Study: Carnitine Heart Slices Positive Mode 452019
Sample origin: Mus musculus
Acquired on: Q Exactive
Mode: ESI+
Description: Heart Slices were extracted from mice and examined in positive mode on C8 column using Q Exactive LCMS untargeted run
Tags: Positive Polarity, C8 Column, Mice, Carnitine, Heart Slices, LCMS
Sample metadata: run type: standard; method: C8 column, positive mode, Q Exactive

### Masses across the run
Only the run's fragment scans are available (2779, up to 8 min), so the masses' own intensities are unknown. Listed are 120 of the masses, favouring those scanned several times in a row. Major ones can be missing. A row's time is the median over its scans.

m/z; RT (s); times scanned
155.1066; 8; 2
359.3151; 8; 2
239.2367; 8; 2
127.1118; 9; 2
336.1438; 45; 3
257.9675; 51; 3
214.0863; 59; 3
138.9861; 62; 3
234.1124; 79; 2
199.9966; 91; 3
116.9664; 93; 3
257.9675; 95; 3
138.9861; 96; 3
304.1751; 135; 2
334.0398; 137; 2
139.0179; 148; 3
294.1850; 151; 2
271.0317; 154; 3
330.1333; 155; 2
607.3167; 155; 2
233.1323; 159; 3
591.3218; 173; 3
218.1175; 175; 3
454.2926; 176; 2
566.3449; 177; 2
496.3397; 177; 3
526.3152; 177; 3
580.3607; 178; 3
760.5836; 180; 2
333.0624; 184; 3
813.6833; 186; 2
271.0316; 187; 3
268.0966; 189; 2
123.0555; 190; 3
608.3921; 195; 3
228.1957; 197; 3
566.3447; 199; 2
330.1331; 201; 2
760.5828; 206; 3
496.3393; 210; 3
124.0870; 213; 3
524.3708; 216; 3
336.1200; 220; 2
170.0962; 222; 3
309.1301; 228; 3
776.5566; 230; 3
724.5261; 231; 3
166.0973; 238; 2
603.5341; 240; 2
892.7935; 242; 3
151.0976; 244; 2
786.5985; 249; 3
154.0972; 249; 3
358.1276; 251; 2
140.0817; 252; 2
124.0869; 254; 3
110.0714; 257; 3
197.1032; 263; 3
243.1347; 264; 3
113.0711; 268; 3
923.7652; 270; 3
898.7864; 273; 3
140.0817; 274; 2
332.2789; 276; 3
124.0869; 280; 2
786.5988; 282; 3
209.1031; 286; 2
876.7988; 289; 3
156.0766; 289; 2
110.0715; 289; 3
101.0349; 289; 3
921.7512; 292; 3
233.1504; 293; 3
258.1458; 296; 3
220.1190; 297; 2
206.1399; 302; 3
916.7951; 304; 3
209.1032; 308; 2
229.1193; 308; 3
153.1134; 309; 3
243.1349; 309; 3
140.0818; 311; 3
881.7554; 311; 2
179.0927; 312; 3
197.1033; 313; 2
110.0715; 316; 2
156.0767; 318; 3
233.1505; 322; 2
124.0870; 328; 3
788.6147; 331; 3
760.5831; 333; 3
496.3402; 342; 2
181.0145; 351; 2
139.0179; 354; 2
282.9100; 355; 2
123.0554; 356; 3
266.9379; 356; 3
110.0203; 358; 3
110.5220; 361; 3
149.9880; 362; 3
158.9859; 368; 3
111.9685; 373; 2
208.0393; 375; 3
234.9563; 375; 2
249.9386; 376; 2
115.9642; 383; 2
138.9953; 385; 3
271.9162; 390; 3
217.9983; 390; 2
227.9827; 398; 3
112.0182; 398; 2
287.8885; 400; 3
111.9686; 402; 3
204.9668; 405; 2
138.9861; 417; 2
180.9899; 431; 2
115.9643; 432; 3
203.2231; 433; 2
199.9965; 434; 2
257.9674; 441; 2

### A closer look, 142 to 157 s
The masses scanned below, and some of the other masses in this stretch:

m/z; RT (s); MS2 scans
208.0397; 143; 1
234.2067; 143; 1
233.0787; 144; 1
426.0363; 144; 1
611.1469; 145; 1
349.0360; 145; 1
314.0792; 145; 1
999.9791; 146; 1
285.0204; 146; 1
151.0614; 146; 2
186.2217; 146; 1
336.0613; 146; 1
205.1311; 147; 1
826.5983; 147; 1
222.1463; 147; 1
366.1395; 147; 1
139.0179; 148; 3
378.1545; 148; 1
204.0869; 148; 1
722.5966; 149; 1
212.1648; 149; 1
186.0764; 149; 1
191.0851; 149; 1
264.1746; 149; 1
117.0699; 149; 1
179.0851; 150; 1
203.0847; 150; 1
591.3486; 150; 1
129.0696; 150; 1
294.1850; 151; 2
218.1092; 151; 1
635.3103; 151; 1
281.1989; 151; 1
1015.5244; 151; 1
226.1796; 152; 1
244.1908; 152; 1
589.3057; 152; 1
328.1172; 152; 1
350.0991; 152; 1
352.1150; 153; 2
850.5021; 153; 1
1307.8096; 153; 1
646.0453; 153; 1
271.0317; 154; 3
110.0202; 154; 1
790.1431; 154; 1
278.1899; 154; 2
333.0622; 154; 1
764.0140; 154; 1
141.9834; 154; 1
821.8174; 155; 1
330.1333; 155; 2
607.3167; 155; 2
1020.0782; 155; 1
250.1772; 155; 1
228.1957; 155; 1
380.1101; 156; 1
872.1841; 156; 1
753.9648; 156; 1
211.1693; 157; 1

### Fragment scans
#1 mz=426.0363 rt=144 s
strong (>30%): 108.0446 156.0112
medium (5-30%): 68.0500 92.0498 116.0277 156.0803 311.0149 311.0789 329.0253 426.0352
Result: Ion C15H16N5O4S3+, likely [M+H]+ of C15H15N5O4S3; structure open. Likely class: Benzene and substituted derivatives.
Annotated peaks:
- m/z 426.0352 precursor
- m/z 329.0253 C10H11N5O4S2+•
- m/z 156.0803 C11H10N+
- m/z 156.0112 C6H6NO2S+
- m/z 116.0277 C3H6N3S+
- m/z 108.0446 C6H6NO+
- m/z 92.0498 C6H6N+
- m/z 68.0500 C4H6N+
Ranked candidates for C15H15N5O4S3 [M+H]+:
- Cc1nnc(NS(=O)(=O)c2ccc(NS(=O)(=O)c3ccc(N)cc3)cc2)s1 (in silico): 0.22
- other: 0.78

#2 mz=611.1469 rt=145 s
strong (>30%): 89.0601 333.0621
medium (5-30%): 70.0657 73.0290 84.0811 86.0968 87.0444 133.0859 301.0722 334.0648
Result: Small ions: 89.0601 C4H9O2+, 87.0444 C4H7O2+, 86.0968 C5H12N+, 84.0811 C5H10N+, 73.0290 C3H5O2+, 70.0657 C4H8N+. Commonly read as 89.0601 (polyethylene glycol unit), 70.0657 (proline immonium), though other structures fit.

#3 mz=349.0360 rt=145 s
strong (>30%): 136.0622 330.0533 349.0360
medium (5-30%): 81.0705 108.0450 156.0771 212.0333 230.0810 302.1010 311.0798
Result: Best ion formula, uncertain: C12H14KN4O4S+. This scan alone may not settle the call.

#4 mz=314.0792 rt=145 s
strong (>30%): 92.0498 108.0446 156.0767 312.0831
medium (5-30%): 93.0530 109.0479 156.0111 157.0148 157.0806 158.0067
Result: Small ions: 156.0767 C6H10N3O2+, 108.0446 C6H6NO+, 92.0498 C6H6N+.

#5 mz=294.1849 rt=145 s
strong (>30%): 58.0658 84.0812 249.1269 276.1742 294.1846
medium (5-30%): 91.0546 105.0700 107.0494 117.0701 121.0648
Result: Likely Amitriptylinoxide, C[N+](C)([O-])CCC=C1c2ccccc2CCc2ccccc21 (C20H23NO, [M+H]+). Likely class: Dibenzocycloheptenes. This scan alone may not settle the call.
Annotated peaks:
- m/z 294.1846 precursor
- m/z 276.1742 C20H22N+ loss of H2O
- m/z 121.0648 C8H9O+
- m/z 117.0701 C9H9+
- m/z 107.0494 C7H7O+
- m/z 105.0700 C8H9+
- m/z 91.0546 C7H7+ benzyl/tropylium
- m/z 84.0812 C5H10N+
- m/z 58.0658 C3H8N+ dimethyliminium
Ranked candidates for C20H23NO [M+H]+:
- Amitriptylinoxide, C[N+](C)([O-])CCC=C1c2ccccc2CCc2ccccc21: 0.71
- other: 0.29

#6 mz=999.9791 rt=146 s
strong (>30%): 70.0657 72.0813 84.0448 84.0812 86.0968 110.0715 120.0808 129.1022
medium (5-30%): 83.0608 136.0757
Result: Small ions: 120.0808 C8H10N+, 110.0715 C5H8N3+, 86.0968 C5H12N+, 84.0812 C5H10N+, 84.0448 C4H6NO+, 83.0608 C4H7N2+, 72.0813 C4H10N+, 70.0657 C4H8N+. Commonly read as 120.0808 (phenylalanine immonium), 110.0715 (histidine immonium), 86.0968 (leucine or isoleucine immonium), though other structures fit.

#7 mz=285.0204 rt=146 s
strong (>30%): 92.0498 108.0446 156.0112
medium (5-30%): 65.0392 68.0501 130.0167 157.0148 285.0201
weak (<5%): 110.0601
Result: [M+H]+, C10H9ClN4O2S, Nc1ccc(S(=O)(=O)Nc2ccc(Cl)nn2)cc1, Sulfachloropyridazine [level 2] Could also be Sulfaclozine (Nc1ccc(S(=O)(=O)Nc2cncc(Cl)n2)cc1). Belongs to Benzenoids > Benzene and substituted derivatives.
Annotated peaks:
- m/z 285.0201 precursor
- m/z 156.0112 C6H6NO2S+
- m/z 130.0167 C4H5ClN3+
- m/z 110.0601 C6H8NO+
- m/z 108.0446 C6H6NO+
- m/z 92.0498 C6H6N+
- m/z 68.0501 C4H6N+
- m/z 65.0392 C5H5+

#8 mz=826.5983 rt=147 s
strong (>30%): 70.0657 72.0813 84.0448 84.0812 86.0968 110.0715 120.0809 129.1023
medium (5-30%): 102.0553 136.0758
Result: Small ions: 136.0758 C8H10NO+, 129.1023 C6H13N2O+, 120.0809 C8H10N+, 110.0715 C5H8N3+, 102.0553 C4H8NO2+, 86.0968 C5H12N+, 84.0812 C5H10N+, 84.0448 C4H6NO+, 72.0813 C4H10N+, 70.0657 C4H8N+. Commonly read as 120.0809 (phenylalanine immonium), 110.0715 (histidine immonium), 86.0968 (leucine or isoleucine immonium), though other structures fit.

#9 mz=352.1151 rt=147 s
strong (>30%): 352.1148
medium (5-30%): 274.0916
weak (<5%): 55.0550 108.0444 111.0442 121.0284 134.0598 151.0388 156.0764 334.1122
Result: Best ion formula, uncertain: C18H19NNaO5+. This ion alone may not settle the call.
Annotated peaks:
- m/z 352.1148 precursor
- m/z 151.0388 C8H7O3+
- m/z 134.0598 C8H8NO+
- m/z 121.0284 C7H5O2+
- m/z 111.0442 C6H7O2+
- m/z 108.0444 C6H6NO+
- m/z 55.0550 C4H7+

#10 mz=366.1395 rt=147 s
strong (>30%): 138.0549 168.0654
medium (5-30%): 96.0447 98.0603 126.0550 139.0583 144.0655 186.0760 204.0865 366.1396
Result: Ion C14H24NO10+, likely [M+H-H2O]+ of C14H25NO11; structure open. Likely class: Organooxygen compounds.
Annotated peaks:
- m/z 366.1396 precursor
- m/z 204.0865 C8H14NO5+
- m/z 186.0760 C8H12NO4+
- m/z 168.0654 C8H10NO3+
- m/z 144.0655 C6H10NO3+
- m/z 138.0549 C7H8NO2+
- m/z 126.0550 C6H8NO2+
- m/z 98.0603 C5H8NO+
- m/z 96.0447 C5H6NO+
Ranked candidates for C14H25NO11 [M+H-H2O]+:
- Glycan Lacto-N-biose, CC(=O)NC1C(O)OC(CO)C(O)C1OC1OC(CO)C(O)C(O)C1O: 0.06
- Gal.beta.1-4GlcNAc, CC(=O)NC1C(O)OC(CO)C(OC2OC(CO)C(O)C(O)C2O)C1O: 0.04
- other: 0.90

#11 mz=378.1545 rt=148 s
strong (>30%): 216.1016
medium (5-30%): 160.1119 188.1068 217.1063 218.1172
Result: Ion formula C19H24NO7+; adduct and structure open.
Annotated peaks:
- m/z 218.1172 C13H16NO2+
- m/z 216.1016 C13H14NO2+
- m/z 188.1068 C12H14NO+
- m/z 160.1119 C11H14N+

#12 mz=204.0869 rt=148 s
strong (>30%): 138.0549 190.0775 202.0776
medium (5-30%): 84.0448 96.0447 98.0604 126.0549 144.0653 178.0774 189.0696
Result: Losses from the precursor: C2H4O2 to 144.0653. Small ions: 144.0653 C6H10NO3+, 98.0604 C5H8NO+, 96.0447 C5H6NO+, 84.0448 C4H6NO+.

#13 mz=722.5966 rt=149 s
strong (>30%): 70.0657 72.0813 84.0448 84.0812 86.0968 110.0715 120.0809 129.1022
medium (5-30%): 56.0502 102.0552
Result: Small ions: 120.0809 C8H10N+, 110.0715 C5H8N3+, 102.0552 C4H8NO2+, 86.0968 C5H12N+, 84.0812 C5H10N+, 84.0448 C4H6NO+, 72.0813 C4H10N+, 70.0657 C4H8N+, 56.0502 C3H6N+. Commonly read as 120.0809 (phenylalanine immonium), 110.0715 (histidine immonium), 84.0812 (lysine or pipecolate immonium), though other structures fit.

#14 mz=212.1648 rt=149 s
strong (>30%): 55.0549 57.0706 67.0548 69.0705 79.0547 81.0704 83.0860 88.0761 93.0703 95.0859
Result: Ion formula C12H22NO2+; adduct and structure open.
Annotated peaks:
- m/z 95.0859 C7H11+
- m/z 93.0703 C7H9+
- m/z 83.0860 C6H11+
- m/z 81.0704 C6H9+
- m/z 79.0547 C6H7+
- m/z 69.0705 C5H9+
- m/z 67.0548 C5H7+
- m/z 57.0706 C4H9+
- m/z 55.0549 C4H7+

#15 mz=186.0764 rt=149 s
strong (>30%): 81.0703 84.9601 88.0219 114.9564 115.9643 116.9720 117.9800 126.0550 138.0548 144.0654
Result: Best ion formula, uncertain: C8H12NO4+. This ion alone may not settle the call.

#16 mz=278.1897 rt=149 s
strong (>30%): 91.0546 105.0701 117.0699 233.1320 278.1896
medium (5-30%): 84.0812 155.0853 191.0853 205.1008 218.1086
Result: Ion formula C20H24N+; adduct and structure open. Likely class: Dibenzocycloheptenes.
Annotated peaks:
- m/z 278.1896 precursor
- m/z 218.1086 C17H14+•
- m/z 205.1008 C16H13+ loss of C4H11N
- m/z 191.0853 C15H11+ loss of C5H13N
- m/z 155.0853 C12H11+
- m/z 117.0699 C9H9+
- m/z 105.0701 C8H9+
- m/z 91.0546 C7H7+
- m/z 84.0812 C5H10N+

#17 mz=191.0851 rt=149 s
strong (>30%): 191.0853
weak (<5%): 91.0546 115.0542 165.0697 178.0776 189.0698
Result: Ion formula C15H11+; adduct and structure open.
Annotated peaks:
- m/z 191.0853 precursor
- m/z 178.0776 C14H10+•
- m/z 165.0697 C13H9+ loss of C2H2
- m/z 115.0542 C9H7+ loss of C6H4
- m/z 91.0546 C7H7+

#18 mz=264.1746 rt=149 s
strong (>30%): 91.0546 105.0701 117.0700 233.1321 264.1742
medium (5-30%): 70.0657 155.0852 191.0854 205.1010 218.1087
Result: Likely Nortriptyline, CNCCC=C1c2ccccc2CCc2ccccc21 (C19H21N, [M+H]+). Likely class: Dibenzocycloheptenes.
Annotated peaks:
- m/z 264.1742 precursor
- m/z 233.1321 C18H17+ loss of CH5N
- m/z 218.1087 C17H14+•
- m/z 205.1010 C16H13+ (piece *C=C1c2ccccc2CCc2ccccc21)
- m/z 191.0854 C15H11+ loss of C4H11N
- m/z 155.0852 C12H11+
- m/z 117.0700 C9H9+
- m/z 105.0701 C8H9+
- m/z 91.0546 C7H7+ benzyl/tropylium
- m/z 70.0657 C4H8N+
Ranked candidates for C19H21N [M+H]+:
- Nortriptyline, CNCCC=C1c2ccccc2CCc2ccccc21: 0.73
- other: 0.27

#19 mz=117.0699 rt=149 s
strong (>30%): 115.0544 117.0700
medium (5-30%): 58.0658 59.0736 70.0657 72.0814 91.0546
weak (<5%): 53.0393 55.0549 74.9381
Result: Small ions: 115.0544 C9H7+, 91.0546 C7H7+, 55.0549 C4H7+. Commonly read as 91.0546 (benzyl or tropylium), though other structures fit.

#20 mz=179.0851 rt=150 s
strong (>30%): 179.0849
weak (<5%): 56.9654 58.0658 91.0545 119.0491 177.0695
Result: Best ion formula, uncertain: C14H11+.

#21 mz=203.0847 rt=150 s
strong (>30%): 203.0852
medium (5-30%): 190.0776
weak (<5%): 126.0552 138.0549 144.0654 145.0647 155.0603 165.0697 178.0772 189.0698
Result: Best ion formula, uncertain: C16H11+. May be an in-source fragment.
Annotated peaks:
- m/z 203.0852 precursor
- m/z 190.0776 C15H10+•
- m/z 189.0698 C15H9+ loss of CH2
- m/z 178.0772 C14H10+•
- m/z 165.0697 C13H9+ loss of C3H2

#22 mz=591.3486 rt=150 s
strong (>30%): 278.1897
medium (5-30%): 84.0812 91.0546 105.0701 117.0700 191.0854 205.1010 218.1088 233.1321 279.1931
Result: Small ions: 117.0700 C9H9+, 105.0701 C8H9+, 91.0546 C7H7+, 84.0812 C5H10N+. Commonly read as 91.0546 (benzyl or tropylium), though other structures fit.

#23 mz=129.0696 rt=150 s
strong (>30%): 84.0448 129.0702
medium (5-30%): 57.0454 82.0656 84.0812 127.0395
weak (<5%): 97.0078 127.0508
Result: Not annotated.

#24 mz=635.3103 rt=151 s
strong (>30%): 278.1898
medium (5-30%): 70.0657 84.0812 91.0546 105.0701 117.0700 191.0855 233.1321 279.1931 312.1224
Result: Small ions: 117.0700 C9H9+, 105.0701 C8H9+, 91.0546 C7H7+, 84.0812 C5H10N+, 70.0657 C4H8N+. Commonly read as 91.0546 (benzyl or tropylium), though other structures fit.

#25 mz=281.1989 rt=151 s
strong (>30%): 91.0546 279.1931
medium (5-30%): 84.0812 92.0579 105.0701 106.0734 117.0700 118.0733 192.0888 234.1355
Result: Small ions: 117.0700 C9H9+, 105.0701 C8H9+, 91.0546 C7H7+, 84.0812 C5H10N+. Commonly read as 91.0546 (benzyl or tropylium), though other structures fit.

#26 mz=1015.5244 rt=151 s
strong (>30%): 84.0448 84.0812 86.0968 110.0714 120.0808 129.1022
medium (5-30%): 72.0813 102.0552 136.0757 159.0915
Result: Best ion formula, uncertain: C51H71N10O12+.
Annotated peaks:
- m/z 159.0915 C10H11N2+
- m/z 136.0757 C8H10NO+
- m/z 129.1022 C6H13N2O+
- m/z 120.0808 C8H10N+
- m/z 110.0714 C5H8N3+
- m/z 102.0552 C4H8NO2+
- m/z 86.0968 C5H12N+
- m/z 84.0812 C5H10N+
- m/z 84.0448 C4H6NO+
- m/z 72.0813 C4H10N+

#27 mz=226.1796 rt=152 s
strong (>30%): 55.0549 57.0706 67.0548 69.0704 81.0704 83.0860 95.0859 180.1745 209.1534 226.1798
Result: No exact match. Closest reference: FA 13:1;O2 ([M+H-H2O]+ 227.1642), shifted by -0.9840 (+HN -O). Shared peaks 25, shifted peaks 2. Ion formula C13H24NO2+. The scaffold is a hypothesis.
Annotated peaks:
- m/z 226.1798 precursor
- m/z 180.1745 C12H22N+ loss of CH2O2
- m/z 95.0859 C7H11+
- m/z 83.0860 C6H11+
- m/z 81.0704 C6H9+
- m/z 69.0704 C5H9+
- m/z 67.0548 C5H7+
- m/z 57.0706 C4H9+
- m/z 55.0549 C4H7+

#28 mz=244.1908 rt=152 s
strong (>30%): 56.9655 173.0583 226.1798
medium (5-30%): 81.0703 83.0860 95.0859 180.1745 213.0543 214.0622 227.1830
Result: Ion formula C13H26NO3+; adduct and structure open.
Annotated peaks:
- m/z 226.1798 C13H24NO2+ loss of H2O
- m/z 180.1745 C12H22N+ loss of CH2O2 + H2O
- m/z 95.0859 C7H11+
- m/z 83.0860 C6H11+
- m/z 81.0703 C6H9+

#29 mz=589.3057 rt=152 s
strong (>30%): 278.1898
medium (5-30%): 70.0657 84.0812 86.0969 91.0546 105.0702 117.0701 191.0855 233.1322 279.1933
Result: Small ions: 117.0701 C9H9+, 105.0702 C8H9+, 91.0546 C7H7+, 86.0969 C5H12N+, 84.0812 C5H10N+, 70.0657 C4H8N+. Commonly read as 91.0546 (benzyl or tropylium), though other structures fit.

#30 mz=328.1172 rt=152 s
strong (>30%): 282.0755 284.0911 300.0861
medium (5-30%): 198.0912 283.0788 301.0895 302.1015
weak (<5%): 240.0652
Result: Losses from the precursor: C2H4 to 300.0861, C2H6O to 282.0755.

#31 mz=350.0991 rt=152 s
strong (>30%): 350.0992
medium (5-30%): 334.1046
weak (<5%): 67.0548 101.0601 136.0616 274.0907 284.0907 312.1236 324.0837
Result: Tentative formulas, best first: C16H20N3O2S2+, score 0.89. Top candidate: [M+H]+ of C16H19N3O2S2. Under C16H20N3O2S2+: fragment formulas: 324.0837 C14H18N3O2S2+, 274.0907 C15H16NO2S+, 101.0601 C5H9O2+, 67.0548 C5H7+.

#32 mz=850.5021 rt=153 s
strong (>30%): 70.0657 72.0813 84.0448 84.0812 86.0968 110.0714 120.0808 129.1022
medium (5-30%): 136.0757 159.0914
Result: Small ions: 159.0914 C10H11N2+, 120.0808 C8H10N+, 110.0714 C5H8N3+, 86.0968 C5H12N+, 84.0812 C5H10N+, 84.0448 C4H6NO+, 72.0813 C4H10N+, 70.0657 C4H8N+. Commonly read as 120.0808 (phenylalanine immonium), 110.0714 (histidine immonium), 84.0812 (lysine or pipecolate immonium), though other structures fit.

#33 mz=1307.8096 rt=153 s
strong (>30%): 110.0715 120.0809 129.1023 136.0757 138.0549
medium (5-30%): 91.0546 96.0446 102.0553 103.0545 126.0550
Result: Small ions: 136.0757 C8H10NO+, 129.1023 C6H13N2O+, 126.0550 C6H8NO2+, 120.0809 C8H10N+, 110.0715 C5H8N3+, 103.0545 C8H7+, 102.0553 C4H8NO2+, 96.0446 C5H6NO+, 91.0546 C7H7+. Commonly read as 136.0757 (tyrosine immonium), 120.0809 (phenylalanine immonium), 110.0715 (histidine immonium), though other structures fit.

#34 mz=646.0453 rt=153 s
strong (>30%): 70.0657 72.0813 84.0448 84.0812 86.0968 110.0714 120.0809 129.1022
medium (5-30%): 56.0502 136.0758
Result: Small ions: 136.0758 C8H10NO+, 120.0809 C8H10N+, 110.0714 C5H8N3+, 86.0968 C5H12N+, 84.0812 C5H10N+, 84.0448 C4H6NO+, 72.0813 C4H10N+, 70.0657 C4H8N+, 56.0502 C3H6N+. Commonly read as 136.0758 (tyrosine immonium), 120.0809 (phenylalanine immonium), 110.0714 (histidine immonium), though other structures fit.

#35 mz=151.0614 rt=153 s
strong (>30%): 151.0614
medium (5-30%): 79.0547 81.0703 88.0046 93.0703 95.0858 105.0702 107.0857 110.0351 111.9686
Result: Best ion formula, uncertain: C6H7N4O+. This spectrum alone may not be enough to confirm it.

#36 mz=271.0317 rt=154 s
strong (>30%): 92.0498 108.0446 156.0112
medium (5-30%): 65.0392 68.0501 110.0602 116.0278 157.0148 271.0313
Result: Neutral formula C9H10N4O2S2 ([M+H]+); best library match sulfamethizole, SMILES c1(N)ccc(S(=O)(=O)Nc2nnc(C)s2)cc1. No standard was run, so an isomer is possible. (Benzenoids / Benzene and substituted derivatives).
Annotated peaks:
- m/z 271.0313 precursor
- m/z 156.0112 C6H6NO2S+ (piece *S(=O)(=O)c1ccc(N)cc1)
- m/z 116.0278 C3H6N3S+
- m/z 110.0602 C6H8NO+
- m/z 108.0446 C6H6NO+
- m/z 92.0498 C6H6N+ (piece *c1ccc(N)cc1)
- m/z 65.0392 C5H5+

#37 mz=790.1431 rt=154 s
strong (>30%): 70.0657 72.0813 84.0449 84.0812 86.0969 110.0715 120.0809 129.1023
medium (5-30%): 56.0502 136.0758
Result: Small ions: 136.0758 C8H10NO+, 129.1023 C6H13N2O+, 120.0809 C8H10N+, 110.0715 C5H8N3+, 86.0969 C5H12N+, 84.0812 C5H10N+, 84.0449 C4H6NO+, 72.0813 C4H10N+, 70.0657 C4H8N+, 56.0502 C3H6N+. Commonly read as 136.0758 (tyrosine immonium), 120.0809 (phenylalanine immonium), 110.0715 (histidine immonium), though other structures fit.

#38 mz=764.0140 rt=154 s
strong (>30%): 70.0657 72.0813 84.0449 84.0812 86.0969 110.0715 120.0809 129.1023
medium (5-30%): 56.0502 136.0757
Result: Small ions: 129.1023 C6H13N2O+, 120.0809 C8H10N+, 110.0715 C5H8N3+, 86.0969 C5H12N+, 84.0812 C5H10N+, 84.0449 C4H6NO+, 72.0813 C4H10N+, 70.0657 C4H8N+, 56.0502 C3H6N+. Commonly read as 120.0809 (phenylalanine immonium), 110.0715 (histidine immonium), 84.0812 (lysine or pipecolate immonium), though other structures fit.

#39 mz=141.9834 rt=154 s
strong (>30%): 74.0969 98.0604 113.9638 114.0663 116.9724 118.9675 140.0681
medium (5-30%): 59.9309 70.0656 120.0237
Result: Reads as inorganic or metal-containing ion. This scan alone may not settle the call.

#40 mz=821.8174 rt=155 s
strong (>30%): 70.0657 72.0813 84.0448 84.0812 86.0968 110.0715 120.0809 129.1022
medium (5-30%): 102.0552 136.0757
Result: Small ions: 120.0809 C8H10N+, 110.0715 C5H8N3+, 102.0552 C4H8NO2+, 86.0968 C5H12N+, 84.0812 C5H10N+, 84.0448 C4H6NO+, 72.0813 C4H10N+, 70.0657 C4H8N+. Commonly read as 120.0809 (phenylalanine immonium), 110.0715 (histidine immonium), 84.0812 (lysine or pipecolate immonium), though other structures fit.

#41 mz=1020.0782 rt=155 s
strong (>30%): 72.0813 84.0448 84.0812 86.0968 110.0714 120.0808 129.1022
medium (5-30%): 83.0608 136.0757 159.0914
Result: Small ions: 159.0914 C10H11N2+, 120.0808 C8H10N+, 110.0714 C5H8N3+, 86.0968 C5H12N+, 84.0812 C5H10N+, 84.0448 C4H6NO+, 83.0608 C4H7N2+, 72.0813 C4H10N+. Commonly read as 120.0808 (phenylalanine immonium), 110.0714 (histidine immonium), 84.0812 (lysine or pipecolate immonium), though other structures fit.

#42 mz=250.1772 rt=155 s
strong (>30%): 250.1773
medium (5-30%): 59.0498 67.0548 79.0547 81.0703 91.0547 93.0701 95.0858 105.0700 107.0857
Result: Ion formula C13H25NNaO2+; adduct and structure open. This ion alone may not settle the call.
Annotated peaks:
- m/z 250.1773 precursor
- m/z 107.0857 C8H11+
- m/z 105.0700 C8H9+
- m/z 95.0858 C7H11+
- m/z 93.0701 C7H9+
- m/z 91.0547 C7H7+
- m/z 81.0703 C6H9+
- m/z 79.0547 C6H7+
- m/z 67.0548 C5H7+
- m/z 59.0498 C3H7O+

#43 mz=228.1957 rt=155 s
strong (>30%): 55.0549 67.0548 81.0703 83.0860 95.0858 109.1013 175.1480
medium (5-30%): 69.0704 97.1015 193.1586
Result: Best ion formula, uncertain: C13H26NO2+.
Annotated peaks:
- m/z 193.1586 C13H21O+ loss of H2O + NH3
- m/z 175.1480 C13H19+ loss of 2 H2O + NH3
- m/z 109.1013 C8H13+
- m/z 97.1015 C7H13+
- m/z 95.0858 C7H11+
- m/z 83.0860 C6H11+
- m/z 81.0703 C6H9+
- m/z 69.0704 C5H9+
- m/z 67.0548 C5H7+
- m/z 55.0549 C4H7+

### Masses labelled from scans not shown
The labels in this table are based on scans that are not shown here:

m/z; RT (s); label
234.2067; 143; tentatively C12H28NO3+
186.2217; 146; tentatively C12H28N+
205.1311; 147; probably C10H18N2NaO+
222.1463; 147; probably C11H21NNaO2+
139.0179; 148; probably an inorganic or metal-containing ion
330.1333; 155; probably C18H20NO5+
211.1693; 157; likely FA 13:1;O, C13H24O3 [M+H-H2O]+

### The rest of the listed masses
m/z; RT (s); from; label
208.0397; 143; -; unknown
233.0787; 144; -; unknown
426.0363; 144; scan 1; probably C15H15N5O4S3 [M+H]+
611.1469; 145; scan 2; unknown
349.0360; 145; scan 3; tentatively C12H14KN4O4S+
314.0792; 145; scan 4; unknown
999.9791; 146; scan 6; unknown
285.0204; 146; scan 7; putatively Sulfachloropyridazine or an isomer, C10H9ClN4O2S [M+H]+, often an added standard
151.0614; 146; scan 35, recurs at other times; tentatively C6H7N4O+ (perhaps background, or a peak's tail)
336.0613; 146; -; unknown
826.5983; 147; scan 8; unknown
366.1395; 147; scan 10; probably C14H25NO11 [M+H-H2O]+
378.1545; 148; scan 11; C19H24NO7+
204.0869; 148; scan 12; unknown
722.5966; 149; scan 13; unknown
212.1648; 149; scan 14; C12H22NO2+
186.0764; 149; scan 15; tentatively C8H12NO4+
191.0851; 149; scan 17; C15H11+
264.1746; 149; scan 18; likely Nortriptyline, C19H21N [M+H]+
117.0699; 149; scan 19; unknown
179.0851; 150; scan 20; tentatively C14H11+
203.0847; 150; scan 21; tentatively C16H11+
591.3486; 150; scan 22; unknown
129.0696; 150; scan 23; unknown
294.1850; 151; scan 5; likely Amitriptylinoxide, C20H23NO [M+H]+
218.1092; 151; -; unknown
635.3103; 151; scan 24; unknown
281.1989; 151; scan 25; unknown
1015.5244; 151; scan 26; tentatively C51H71N10O12+
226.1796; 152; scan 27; C13H24NO2+
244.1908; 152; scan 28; C13H26NO3+
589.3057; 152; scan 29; unknown
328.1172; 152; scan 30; unknown
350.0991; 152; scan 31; unknown
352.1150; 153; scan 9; tentatively C18H19NNaO5+
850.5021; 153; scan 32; unknown
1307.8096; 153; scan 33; unknown
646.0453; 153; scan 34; unknown
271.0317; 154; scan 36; putatively sulfamethizole, C9H10N4O2S2 [M+H]+, often an added standard
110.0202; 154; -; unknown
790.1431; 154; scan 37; unknown
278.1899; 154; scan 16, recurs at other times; C20H24N+ (perhaps background, or a peak's tail)
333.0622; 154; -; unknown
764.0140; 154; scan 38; unknown
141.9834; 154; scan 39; probably an inorganic or metal-containing ion
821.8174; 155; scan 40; unknown
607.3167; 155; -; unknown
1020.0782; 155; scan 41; unknown
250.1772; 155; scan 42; probably C13H25NNaO2+
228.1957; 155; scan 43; tentatively C13H26NO2+
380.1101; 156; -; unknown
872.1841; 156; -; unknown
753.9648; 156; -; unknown